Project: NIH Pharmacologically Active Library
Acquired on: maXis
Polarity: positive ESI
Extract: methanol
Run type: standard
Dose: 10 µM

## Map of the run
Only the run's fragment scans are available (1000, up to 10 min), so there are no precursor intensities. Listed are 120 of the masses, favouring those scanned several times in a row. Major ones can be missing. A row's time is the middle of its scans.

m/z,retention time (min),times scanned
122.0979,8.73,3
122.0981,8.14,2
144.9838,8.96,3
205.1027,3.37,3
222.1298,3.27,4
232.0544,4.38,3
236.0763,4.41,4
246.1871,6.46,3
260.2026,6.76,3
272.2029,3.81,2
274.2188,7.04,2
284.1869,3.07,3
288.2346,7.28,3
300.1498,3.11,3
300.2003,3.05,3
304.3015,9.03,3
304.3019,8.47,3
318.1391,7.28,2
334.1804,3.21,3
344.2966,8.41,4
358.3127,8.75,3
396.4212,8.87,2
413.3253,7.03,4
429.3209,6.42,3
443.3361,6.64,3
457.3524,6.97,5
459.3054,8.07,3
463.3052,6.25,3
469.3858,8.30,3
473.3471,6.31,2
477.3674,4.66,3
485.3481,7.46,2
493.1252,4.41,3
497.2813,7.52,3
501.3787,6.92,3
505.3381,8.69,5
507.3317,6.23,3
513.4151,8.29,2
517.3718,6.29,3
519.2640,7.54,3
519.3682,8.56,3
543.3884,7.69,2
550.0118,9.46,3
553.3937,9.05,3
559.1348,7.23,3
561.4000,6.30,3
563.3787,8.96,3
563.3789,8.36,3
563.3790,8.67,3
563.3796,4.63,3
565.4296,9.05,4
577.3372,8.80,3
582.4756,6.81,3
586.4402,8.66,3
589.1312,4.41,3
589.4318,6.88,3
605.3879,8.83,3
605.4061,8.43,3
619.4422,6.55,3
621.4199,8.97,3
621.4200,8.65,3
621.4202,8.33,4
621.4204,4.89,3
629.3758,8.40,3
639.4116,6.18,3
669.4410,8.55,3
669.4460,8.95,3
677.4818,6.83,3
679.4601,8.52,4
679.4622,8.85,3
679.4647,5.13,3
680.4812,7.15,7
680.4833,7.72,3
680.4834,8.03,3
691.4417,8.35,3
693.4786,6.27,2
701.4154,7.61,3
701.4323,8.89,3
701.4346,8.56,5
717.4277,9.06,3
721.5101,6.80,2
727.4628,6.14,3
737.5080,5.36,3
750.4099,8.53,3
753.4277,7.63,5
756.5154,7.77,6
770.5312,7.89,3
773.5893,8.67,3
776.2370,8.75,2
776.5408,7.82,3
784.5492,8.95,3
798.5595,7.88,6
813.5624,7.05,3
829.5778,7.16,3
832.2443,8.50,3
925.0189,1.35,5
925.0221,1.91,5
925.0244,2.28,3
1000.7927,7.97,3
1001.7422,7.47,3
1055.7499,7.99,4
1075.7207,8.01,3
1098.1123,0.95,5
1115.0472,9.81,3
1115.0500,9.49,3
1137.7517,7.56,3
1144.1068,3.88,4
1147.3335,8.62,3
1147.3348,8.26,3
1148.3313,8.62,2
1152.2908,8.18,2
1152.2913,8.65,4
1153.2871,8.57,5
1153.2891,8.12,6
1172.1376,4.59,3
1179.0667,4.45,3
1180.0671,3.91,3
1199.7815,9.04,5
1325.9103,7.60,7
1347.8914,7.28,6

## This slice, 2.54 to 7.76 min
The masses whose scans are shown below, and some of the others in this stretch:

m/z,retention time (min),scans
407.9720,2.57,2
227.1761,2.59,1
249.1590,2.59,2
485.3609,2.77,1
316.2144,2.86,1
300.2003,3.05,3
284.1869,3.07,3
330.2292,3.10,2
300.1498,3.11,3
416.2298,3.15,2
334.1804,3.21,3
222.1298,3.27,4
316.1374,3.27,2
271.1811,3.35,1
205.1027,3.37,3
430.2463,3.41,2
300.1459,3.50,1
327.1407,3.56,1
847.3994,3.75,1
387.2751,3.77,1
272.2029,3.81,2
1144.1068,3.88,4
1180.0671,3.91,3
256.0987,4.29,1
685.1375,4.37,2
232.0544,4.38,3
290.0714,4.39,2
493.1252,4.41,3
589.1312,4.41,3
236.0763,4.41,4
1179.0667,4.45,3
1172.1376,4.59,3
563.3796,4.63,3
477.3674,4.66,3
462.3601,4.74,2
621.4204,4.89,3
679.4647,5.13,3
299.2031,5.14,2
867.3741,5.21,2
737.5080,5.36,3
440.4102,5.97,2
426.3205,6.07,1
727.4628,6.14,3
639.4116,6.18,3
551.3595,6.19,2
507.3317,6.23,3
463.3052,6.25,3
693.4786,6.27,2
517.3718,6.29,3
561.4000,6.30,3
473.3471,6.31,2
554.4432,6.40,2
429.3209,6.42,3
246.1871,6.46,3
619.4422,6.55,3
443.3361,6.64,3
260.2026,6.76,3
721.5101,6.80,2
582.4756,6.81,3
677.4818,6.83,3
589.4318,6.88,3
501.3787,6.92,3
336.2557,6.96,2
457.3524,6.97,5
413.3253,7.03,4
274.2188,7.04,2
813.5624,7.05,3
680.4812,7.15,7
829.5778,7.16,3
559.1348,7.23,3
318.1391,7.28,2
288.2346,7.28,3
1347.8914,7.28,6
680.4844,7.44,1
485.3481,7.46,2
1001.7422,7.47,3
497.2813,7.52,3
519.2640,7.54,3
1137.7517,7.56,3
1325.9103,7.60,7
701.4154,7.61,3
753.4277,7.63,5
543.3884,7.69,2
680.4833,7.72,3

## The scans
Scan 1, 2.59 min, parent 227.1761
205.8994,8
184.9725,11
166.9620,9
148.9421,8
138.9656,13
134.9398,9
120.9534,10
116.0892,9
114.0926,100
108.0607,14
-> Composition C12H23N2O2+; not identified further. This scan alone may not settle the call. (p = 0.94)

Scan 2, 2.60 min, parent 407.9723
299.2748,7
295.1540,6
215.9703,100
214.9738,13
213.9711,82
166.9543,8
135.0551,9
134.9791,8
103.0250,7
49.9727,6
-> [M+H]+ of C10H11BrN5O6P; best candidate, uncertain: 8-Br-cAMP, Nc1ncnc2c1nc(Br)n2C1OC2COP(=O)(O)OC2C1O. (p = 0.60).
Candidates for C10H11BrN5O6P [M+H]+, with the chance of each: 8-Br-cAMP, Nc1ncnc2c1nc(Br)n2C1OC2COP(=O)(O)OC2C1O, p=0.60; none of these, p=0.40

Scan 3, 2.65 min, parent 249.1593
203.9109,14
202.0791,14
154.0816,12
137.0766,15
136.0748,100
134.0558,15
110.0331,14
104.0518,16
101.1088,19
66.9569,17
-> Composition C12H22N2NaO2+; not identified further. This scan alone may not settle the call. (p = 0.97)

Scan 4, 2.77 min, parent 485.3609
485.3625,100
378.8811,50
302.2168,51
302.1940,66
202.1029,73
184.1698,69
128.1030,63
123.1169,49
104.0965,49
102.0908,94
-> [M+H]+ of C26H48N2O6; best candidate, uncertain: CC1(C)CC(OC(=O)CCC(=O)OC2CC(C)(C)N(CCO)C(C)(C)C2)CC(C)(C)N1CCO. This scan alone may not settle the call. (p = 0.56).
Candidates for C26H48N2O6 [M+H]+, with the chance of each: CC1(C)CC(OC(=O)CCC(=O)OC2CC(C)(C)N(CCO)C(C)(C)C2)CC(C)(C)N1CCO, p=0.56; CCON1C(C)(C)CC(OC(=O)CCC(=O)OC2CC(C)(C)N(OCC)C(C)(C)C2)CC1(C)C, p=0.03; none of these, p=0.41

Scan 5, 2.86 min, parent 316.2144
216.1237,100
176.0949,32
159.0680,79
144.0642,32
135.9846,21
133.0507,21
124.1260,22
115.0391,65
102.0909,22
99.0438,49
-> Assigned ions: 216.1237 C10H18NO4+, 144.0642 C6H10NO3+, 133.0507 C5H9O4+, 115.0391 C5H7O3+, 102.0909 C5H12NO+, 99.0438 C5H7O2+. Ion formula probably C16H30NO5+. Much of the strong signal is not assigned to this ion.

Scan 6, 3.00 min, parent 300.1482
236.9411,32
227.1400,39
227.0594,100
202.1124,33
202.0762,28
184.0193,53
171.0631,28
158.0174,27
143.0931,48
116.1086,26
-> [M+H]+ of C14H22ClN3O2; best candidate, uncertain: Metoclopramide, CCN(CC)CCNC(=O)c1cc(Cl)c(N)cc1OC. Much of the strong signal is not assigned to this ion.

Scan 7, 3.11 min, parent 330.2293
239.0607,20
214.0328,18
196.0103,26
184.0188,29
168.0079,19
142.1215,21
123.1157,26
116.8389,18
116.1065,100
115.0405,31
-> Composition C17H32NO5+; not identified further. This scan alone may not settle the call. Much of the strong signal is not assigned to this ion.

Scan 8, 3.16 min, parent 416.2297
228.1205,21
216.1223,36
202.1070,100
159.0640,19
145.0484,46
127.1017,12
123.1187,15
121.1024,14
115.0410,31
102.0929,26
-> Ion C20H34NO8+, likely [M+H]+ of C20H33NO8; structure open. This scan alone may not settle the call. (p = 0.89).
Candidates for C20H33NO8 [M+H]+, with the chance of each: COC(=O)CCC(=O)OCCN1C(C)(C)CC(OC(=O)CCC(=O)O)CC1(C)C (in silico), p=0.14; none of these, p=0.86

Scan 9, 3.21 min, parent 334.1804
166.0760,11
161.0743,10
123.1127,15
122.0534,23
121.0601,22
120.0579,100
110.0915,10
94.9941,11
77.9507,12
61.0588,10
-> [M+Na]+ of C20H25NO2; a weak lead is Adiphenine, CCN(CC)CCOC(=O)C(c1ccccc1)c1ccccc1 or something close to it. Another ion of the same compound would help confirm this. (p = 0.64)

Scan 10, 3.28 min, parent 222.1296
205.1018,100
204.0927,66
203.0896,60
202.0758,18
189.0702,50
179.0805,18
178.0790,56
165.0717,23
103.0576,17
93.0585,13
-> Mass differences fit NH3 to 205.1018. Ion formula probably C16H16N+. This scan alone may not settle the call. Much of the strong signal is not assigned to this ion.

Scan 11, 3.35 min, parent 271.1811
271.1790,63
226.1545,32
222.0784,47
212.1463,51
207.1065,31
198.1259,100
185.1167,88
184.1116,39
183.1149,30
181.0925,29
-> Ion formula probably C17H23N2O+. This scan alone may not settle the call. Much of the strong signal is not assigned to this ion.

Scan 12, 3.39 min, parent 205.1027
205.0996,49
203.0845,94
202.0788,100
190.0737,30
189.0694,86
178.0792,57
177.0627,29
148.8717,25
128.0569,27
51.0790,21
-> Ion formula probably C16H13+. This scan alone may not settle the call.

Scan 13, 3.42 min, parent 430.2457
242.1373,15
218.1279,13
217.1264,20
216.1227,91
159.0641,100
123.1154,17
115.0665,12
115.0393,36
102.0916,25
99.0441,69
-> Assigned product ions: 216.1227 C10H18NO4+, 159.0641 C7H11O4+, 115.0393 C5H7O3+, 99.0441 C5H7O2+. [M+H]+ of C21H35NO8, probably COC(=O)CCC(=O)OCCN1C(C)(C)CC(OC(=O)CCC(=O)OC)CC1(C)C. (p = 0.73).
Candidates for C21H35NO8 [M+H]+, with the chance of each: COC(=O)CCC(=O)OCCN1C(C)(C)CC(OC(=O)CCC(=O)OC)CC1(C)C, p=0.73; none of these, p=0.27

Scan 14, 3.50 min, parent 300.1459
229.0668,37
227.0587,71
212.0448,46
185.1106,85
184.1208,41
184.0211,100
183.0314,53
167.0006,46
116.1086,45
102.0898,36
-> Fragments: 227.0587 C10H12ClN2O2+, 185.1106 C11H18Cl+, 183.0314 C8H8ClN2O+. Composition C14H23ClN3O2+; not identified further. (p = 0.97) Class: Benzene and substituted derivatives.

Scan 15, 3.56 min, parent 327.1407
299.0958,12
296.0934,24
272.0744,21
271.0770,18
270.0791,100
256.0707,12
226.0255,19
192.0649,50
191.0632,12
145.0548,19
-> Mass differences fit C4H8 to 271.0770. Peaks explained: 296.0934 C17H15ClN3+, 270.0791 C15H13ClN3+, 191.0632 C12H12Cl+. [M+H]+ of C18H19ClN4; best candidate, uncertain: Clozapine, CN1CCN(C2=Nc3cc(Cl)ccc3Nc3ccccc32)CC1. Much of the strong signal is not assigned to this ion.

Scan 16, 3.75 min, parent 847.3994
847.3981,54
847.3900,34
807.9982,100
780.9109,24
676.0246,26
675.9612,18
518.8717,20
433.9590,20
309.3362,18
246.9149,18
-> Ion formula probably C46H56N4NaO10+. Another ion of the same compound would help confirm this. Much of the strong signal is not assigned to this ion.

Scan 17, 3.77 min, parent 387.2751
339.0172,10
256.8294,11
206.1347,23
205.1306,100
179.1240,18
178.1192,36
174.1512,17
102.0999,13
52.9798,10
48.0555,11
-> Composition C20H36N4NaO2+; not identified further. This scan alone may not settle the call. (p = 0.92)

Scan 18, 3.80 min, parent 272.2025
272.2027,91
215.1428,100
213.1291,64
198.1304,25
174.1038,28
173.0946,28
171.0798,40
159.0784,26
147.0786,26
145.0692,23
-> Mass differences fit C3H9N to 213.1291. Fragment formulas: 215.1428 C15H19O+, 213.1291 C15H17O+, 173.0946 C12H13O+, 171.0798 C12H11O+. [M+H]+ of C18H25NO, probably Dextromethorphan, COc1ccc2c(c1)C13CCCCC1C(C2)N(C)CC3. (p = 0.77). Class: Morphinans.
Candidates for C18H25NO [M+H]+, with the chance of each: Dextromethorphan, COc1ccc2c(c1)C13CCCCC1C(C2)N(C)CC3, p=0.77; none of these, p=0.23

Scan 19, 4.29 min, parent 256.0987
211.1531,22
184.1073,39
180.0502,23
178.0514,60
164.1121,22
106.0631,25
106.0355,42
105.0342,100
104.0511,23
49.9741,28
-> Mass differences fit C6H6 to 178.0514. Peaks explained: 178.0514 C9H8NO3+, 106.0631 C7H8N+, 105.0342 C7H5O+. [M+H]+ of C15H13NO3; best candidate, uncertain: ketorolac, O=C(c1ccccc1)c1ccc2n1CCC2C(=O)O. Much of the strong signal is not assigned to this ion.

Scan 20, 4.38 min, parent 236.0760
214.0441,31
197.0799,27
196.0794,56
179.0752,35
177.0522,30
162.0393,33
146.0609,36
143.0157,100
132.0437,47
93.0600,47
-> Assigned ions: 146.0609 C9H8NO+, 143.0157 C6H7O2S+, 132.0437 C8H6NO+. [M+H]+ of C12H13NO2S; best candidate, uncertain: carboxin, CC1=C(C(=O)Nc2ccccc2)SCCO1. Much of the strong signal is not assigned to this ion.

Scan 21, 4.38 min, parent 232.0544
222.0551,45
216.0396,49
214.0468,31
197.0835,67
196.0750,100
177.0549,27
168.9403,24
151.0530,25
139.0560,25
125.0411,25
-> Mass differences fit HCl to 196.0750. Fragment formulas: 196.0750 C13H10NO+, 151.0530 C12H7+. Ion formula probably C13H11ClNO+. Much of the strong signal is not assigned to this ion.

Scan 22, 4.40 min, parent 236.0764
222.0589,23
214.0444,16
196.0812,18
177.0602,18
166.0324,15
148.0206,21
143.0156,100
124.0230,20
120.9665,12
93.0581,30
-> Assigned ions: 222.0589 C11H12NO2S+, 148.0206 C8H6NS+, 143.0156 C6H7O2S+. C12H13NO2S, seen as [M+H]+; assigned to carboxin, CC1=C(C(=O)Nc2ccccc2)SCCO1. (p = 1.00).
Candidates for C12H13NO2S [M+H]+, with the chance of each: carboxin, CC1=C(C(=O)Nc2ccccc2)SCCO1, p=1.00; none of these, p=0.00

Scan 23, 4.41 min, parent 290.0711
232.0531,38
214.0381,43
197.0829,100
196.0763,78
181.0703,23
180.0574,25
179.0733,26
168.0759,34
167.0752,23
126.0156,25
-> Peaks explained: 232.0531 C13H11ClNO+, 214.0381 C8H9ClN3O2+, 196.0763 C13H10NO+, 180.0574 C10H11ClN+, 168.0759 C7H10N3O2+. Ion C14H13ClN3O2+, likely [M+H]+ of C14H12ClN3O2; structure open. (p = 0.72).
Candidates for C14H12ClN3O2 [M+H]+, with the chance of each: 3-chloro-6H-benzo[b][1,4]benzoxazepine-5-carbohydrazide, NNC(=O)N1Cc2ccccc2Oc2ccc(Cl)cc21, p=0.31; 8-chloro-6H-benzo[b][1,4]benzoxazepine-5-carbohydrazide, NNC(=O)N1Cc2cc(Cl)ccc2Oc2ccccc21, p=0.05; none of these, p=0.64

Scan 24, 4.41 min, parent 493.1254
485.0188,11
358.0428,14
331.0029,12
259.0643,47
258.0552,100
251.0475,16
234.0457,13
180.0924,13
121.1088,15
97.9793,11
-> Appears at about the same time as scan 22, and together they fit one molecule, C12H13NO2S, as [M+H]+ there and [2M+Na]+ here. C12H13NO2S, seen as [2M+Na]+; assigned to carboxin, CC1=C(C(=O)Nc2ccccc2)SCCO1. Another ion of the same compound would help confirm this. (p = 0.93)

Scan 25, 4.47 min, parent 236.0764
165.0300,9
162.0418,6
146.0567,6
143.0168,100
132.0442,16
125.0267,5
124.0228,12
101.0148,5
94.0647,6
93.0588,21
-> Fragments: 143.0168 C6H7O2S+, 132.0442 C8H6NO+. C12H13NO2S, seen as [M+H]+; assigned to carboxin, CC1=C(C(=O)Nc2ccccc2)SCCO1. (p = 0.95). Class: Benzene and substituted derivatives.
Candidates for C12H13NO2S [M+H]+, with the chance of each: carboxin, CC1=C(C(=O)Nc2ccccc2)SCCO1, p=0.95; none of these, p=0.05

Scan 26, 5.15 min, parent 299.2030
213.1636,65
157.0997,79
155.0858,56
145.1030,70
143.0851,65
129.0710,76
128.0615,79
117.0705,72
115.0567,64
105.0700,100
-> Fragments: 157.0997 C12H13+, 129.0710 C10H9+, 117.0705 C9H9+, 105.0700 C8H9+. [M+H]+ of C20H26O2; a weak lead is norethindrone, C#CC1(O)CCC2C3CC=C4CC(=O)CCC4C3CCC21C or something close to it. (p = 0.70).
Candidates for C20H26O2 [M+H]+, with the chance of each: norethindrone, C#CC1(O)CCC2C3CC=C4CC(=O)CCC4C3CCC21C, p=0.35; none of these, p=0.65

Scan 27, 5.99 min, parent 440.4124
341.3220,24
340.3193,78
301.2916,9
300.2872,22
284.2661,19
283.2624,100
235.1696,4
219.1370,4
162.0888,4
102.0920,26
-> Assigned product ions: 340.3193 C21H42NO2+, 300.2872 C18H38NO2+, 283.2624 C18H35O2+, 235.1696 C15H23O2+, 102.0920 C5H12NO+. Ion C27H54NO3+, likely [M+H]+ of C27H53NO3; structure open. (p = 0.93). Class: Fatty Acyls.
Candidates for C27H53NO3 [M+H]+, with the chance of each: CCCCCCCCCCCCCCCC(=O)OCCN1C(C)(C)CC(O)CC1(C)C (in silico), p=0.21; none of these, p=0.79

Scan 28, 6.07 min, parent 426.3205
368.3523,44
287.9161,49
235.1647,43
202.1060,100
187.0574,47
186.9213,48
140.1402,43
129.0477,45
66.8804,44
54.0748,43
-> Assigned ions: 202.1060 C9H16NO4+, 187.0574 C8H11O5+. Ion formula probably C24H44NO5+. Much of the strong signal is not assigned to this ion.

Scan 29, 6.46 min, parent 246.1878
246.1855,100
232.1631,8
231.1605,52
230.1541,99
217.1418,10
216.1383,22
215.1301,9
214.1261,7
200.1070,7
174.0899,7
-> Ion C16H24NO+, likely [M+H]+ of C16H23NO; structure open. (p = 0.91).
Candidates for C16H23NO [M+H]+, with the chance of each: 5,7-ditert-butyl-2-methyl-1,3-benzoxazole, Cc1nc2cc(C(C)(C)C)cc(C(C)(C)C)c2o1, p=0.33; 6,8-ditert-butyl-2H-pyrano[2,3-c]pyridine, CC(C)(C)c1cc2c(c(C(C)(C)C)n1)OCC=C2, p=0.04; none of these, p=0.63

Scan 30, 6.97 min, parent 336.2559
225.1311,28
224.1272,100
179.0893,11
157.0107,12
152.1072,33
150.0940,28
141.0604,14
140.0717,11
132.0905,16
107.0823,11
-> Assigned product ions: 224.1272 C12H18NO3+, 152.1072 C9H14NO+. Composition C20H34NO3+; not identified further. (p = 0.94)

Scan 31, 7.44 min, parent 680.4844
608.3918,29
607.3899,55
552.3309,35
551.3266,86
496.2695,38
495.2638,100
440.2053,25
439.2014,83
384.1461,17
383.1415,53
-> Assigned ions: 551.3266 C34H48O4P+, 495.2638 C30H40O4P+. Composition C42H67NO4P+; not identified further. (p = 0.94) Class: Organic phosphoric acids and derivatives.

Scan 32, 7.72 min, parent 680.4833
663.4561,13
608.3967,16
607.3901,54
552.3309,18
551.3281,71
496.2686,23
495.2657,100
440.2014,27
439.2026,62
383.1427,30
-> Assigned ions: 607.3901 C38H56O4P+, 551.3281 C34H48O4P+, 495.2657 C30H40O4P+, 440.2014 C25H31NO4P+, 439.2026 C26H32O4P+, 383.1427 C22H24O4P+. Composition C42H67NO4P+; not identified further. (p = 0.94) Class: Organic phosphoric acids and derivatives.

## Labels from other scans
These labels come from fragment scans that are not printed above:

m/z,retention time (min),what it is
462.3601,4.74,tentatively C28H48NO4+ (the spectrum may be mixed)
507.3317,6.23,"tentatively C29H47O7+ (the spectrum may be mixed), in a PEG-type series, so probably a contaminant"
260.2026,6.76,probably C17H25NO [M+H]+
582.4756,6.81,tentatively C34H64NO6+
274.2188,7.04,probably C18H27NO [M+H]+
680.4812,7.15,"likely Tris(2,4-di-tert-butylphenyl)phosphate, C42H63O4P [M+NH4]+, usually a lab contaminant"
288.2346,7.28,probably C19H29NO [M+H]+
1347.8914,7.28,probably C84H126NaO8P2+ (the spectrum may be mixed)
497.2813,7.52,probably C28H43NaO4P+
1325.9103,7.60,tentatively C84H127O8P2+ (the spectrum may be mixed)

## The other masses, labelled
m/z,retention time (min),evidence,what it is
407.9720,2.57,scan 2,"tentatively 8-Br-cAMP, C10H11BrN5O6P [M+H]+"
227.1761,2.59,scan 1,probably C12H23N2O2+
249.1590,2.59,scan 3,probably C12H22N2NaO2+
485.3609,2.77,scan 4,"tentatively CC1(C)CC(OC(=O)CCC(=O)OC2CC(C)(C)N(CCO)C(C)(C)C2)CC(C)(C)N1CCO, C26H48N2O6 [M+H]+, usually a lab contaminant"
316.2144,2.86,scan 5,tentatively C16H30NO5+ (the spectrum may be mixed)
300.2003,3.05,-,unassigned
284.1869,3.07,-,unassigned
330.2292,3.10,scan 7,probably C17H32NO5+ (the spectrum may be mixed)
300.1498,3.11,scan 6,"tentatively Metoclopramide, C14H22ClN3O2 [M+H]+ (the spectrum may be mixed)"
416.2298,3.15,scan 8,probably C20H33NO8 [M+H]+
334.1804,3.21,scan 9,"tentatively Adiphenine or an isomer, C20H25NO2 [M+Na]+"
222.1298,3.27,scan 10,tentatively C16H16N+ (the spectrum may be mixed)
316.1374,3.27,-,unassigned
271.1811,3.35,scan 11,tentatively C17H23N2O+ (the spectrum may be mixed)
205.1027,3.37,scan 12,tentatively C16H13+
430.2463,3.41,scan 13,"likely COC(=O)CCC(=O)OCCN1C(C)(C)CC(OC(=O)CCC(=O)OC)CC1(C)C, C21H35NO8 [M+H]+, usually a lab contaminant"
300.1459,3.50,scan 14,C14H23ClN3O2+
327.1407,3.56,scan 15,"tentatively Clozapine, C18H19ClN4 [M+H]+ (the spectrum may be mixed)"
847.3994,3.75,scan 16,tentatively C46H56N4NaO10+ (the spectrum may be mixed)
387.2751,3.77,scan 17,probably C20H36N4NaO2+
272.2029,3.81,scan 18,"likely Dextromethorphan, C18H25NO [M+H]+"
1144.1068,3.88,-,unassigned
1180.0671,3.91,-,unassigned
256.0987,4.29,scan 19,"tentatively ketorolac, C15H13NO3 [M+H]+ (the spectrum may be mixed)"
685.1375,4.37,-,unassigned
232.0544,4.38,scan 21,tentatively C13H11ClNO+ (the spectrum may be mixed)
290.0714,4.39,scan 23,probably C14H12ClN3O2 [M+H]+
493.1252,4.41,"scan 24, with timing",probably [2M+Na]+ of the molecule that gives 236.0763 (carboxin)
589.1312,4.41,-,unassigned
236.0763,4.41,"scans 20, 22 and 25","carboxin, C12H13NO2S [M+H]+"
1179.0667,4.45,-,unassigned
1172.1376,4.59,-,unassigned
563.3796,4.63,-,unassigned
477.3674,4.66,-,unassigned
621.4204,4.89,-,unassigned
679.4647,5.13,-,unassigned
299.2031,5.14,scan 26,"tentatively norethindrone or an isomer, C20H26O2 [M+H]+"
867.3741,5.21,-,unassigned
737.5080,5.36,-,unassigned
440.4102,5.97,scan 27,probably C27H53NO3 [M+H]+
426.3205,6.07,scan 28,tentatively C24H44NO5+ (the spectrum may be mixed)
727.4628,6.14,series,"likely a PEG-type polymer or detergent, one of a series 44.026 Da apart in neutral mass"
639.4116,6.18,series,"likely a PEG-type polymer or detergent, one of a series 44.026 Da apart in neutral mass"
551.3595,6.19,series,"likely a PEG-type polymer or detergent, one of a series 44.026 Da apart in neutral mass"
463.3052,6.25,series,"likely a PEG-type polymer or detergent, one of a series 44.026 Da apart in neutral mass"
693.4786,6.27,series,"likely a PEG-type polymer or detergent, one of a series 44.026 Da apart in neutral mass"
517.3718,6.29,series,"likely a PEG-type polymer or detergent, one of a series 44.026 Da apart in neutral mass"
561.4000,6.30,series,"likely a PEG-type polymer or detergent, one of a series 44.026 Da apart in neutral mass"
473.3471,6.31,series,"likely a PEG-type polymer or detergent, one of a series 44.026 Da apart in neutral mass"
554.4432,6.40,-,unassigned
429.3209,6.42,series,"likely a PEG-type polymer or detergent, one of a series 44.026 Da apart in neutral mass"
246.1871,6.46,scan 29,probably C16H23NO [M+H]+
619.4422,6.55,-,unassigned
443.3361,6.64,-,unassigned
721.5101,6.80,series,"likely a PEG-type polymer or detergent, one of a series 44.026 Da apart in neutral mass"
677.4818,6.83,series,"likely a PEG-type polymer or detergent, one of a series 44.026 Da apart in neutral mass"
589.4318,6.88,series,"likely a PEG-type polymer or detergent, one of a series 44.026 Da apart in neutral mass"
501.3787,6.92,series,"likely a PEG-type polymer or detergent, one of a series 44.026 Da apart in neutral mass"
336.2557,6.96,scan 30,C20H34NO3+
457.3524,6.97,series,"likely a PEG-type polymer or detergent, one of a series 44.026 Da apart in neutral mass"
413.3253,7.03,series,"likely a PEG-type polymer or detergent, one of a series 44.026 Da apart in neutral mass"
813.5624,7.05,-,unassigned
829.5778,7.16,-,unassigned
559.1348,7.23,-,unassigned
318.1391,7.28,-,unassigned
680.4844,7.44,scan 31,C42H67NO4P+
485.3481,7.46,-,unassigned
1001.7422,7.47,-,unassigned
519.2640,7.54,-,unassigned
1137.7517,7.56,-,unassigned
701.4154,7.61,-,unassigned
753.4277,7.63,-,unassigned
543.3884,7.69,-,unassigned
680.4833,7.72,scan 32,C42H67NO4P+

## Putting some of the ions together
- At 4.41 min, 2 masses probably come from one molecule, carboxin (C12H13NO2S): 236.0763 [M+H]+ and 493.1252 [2M+Na]+.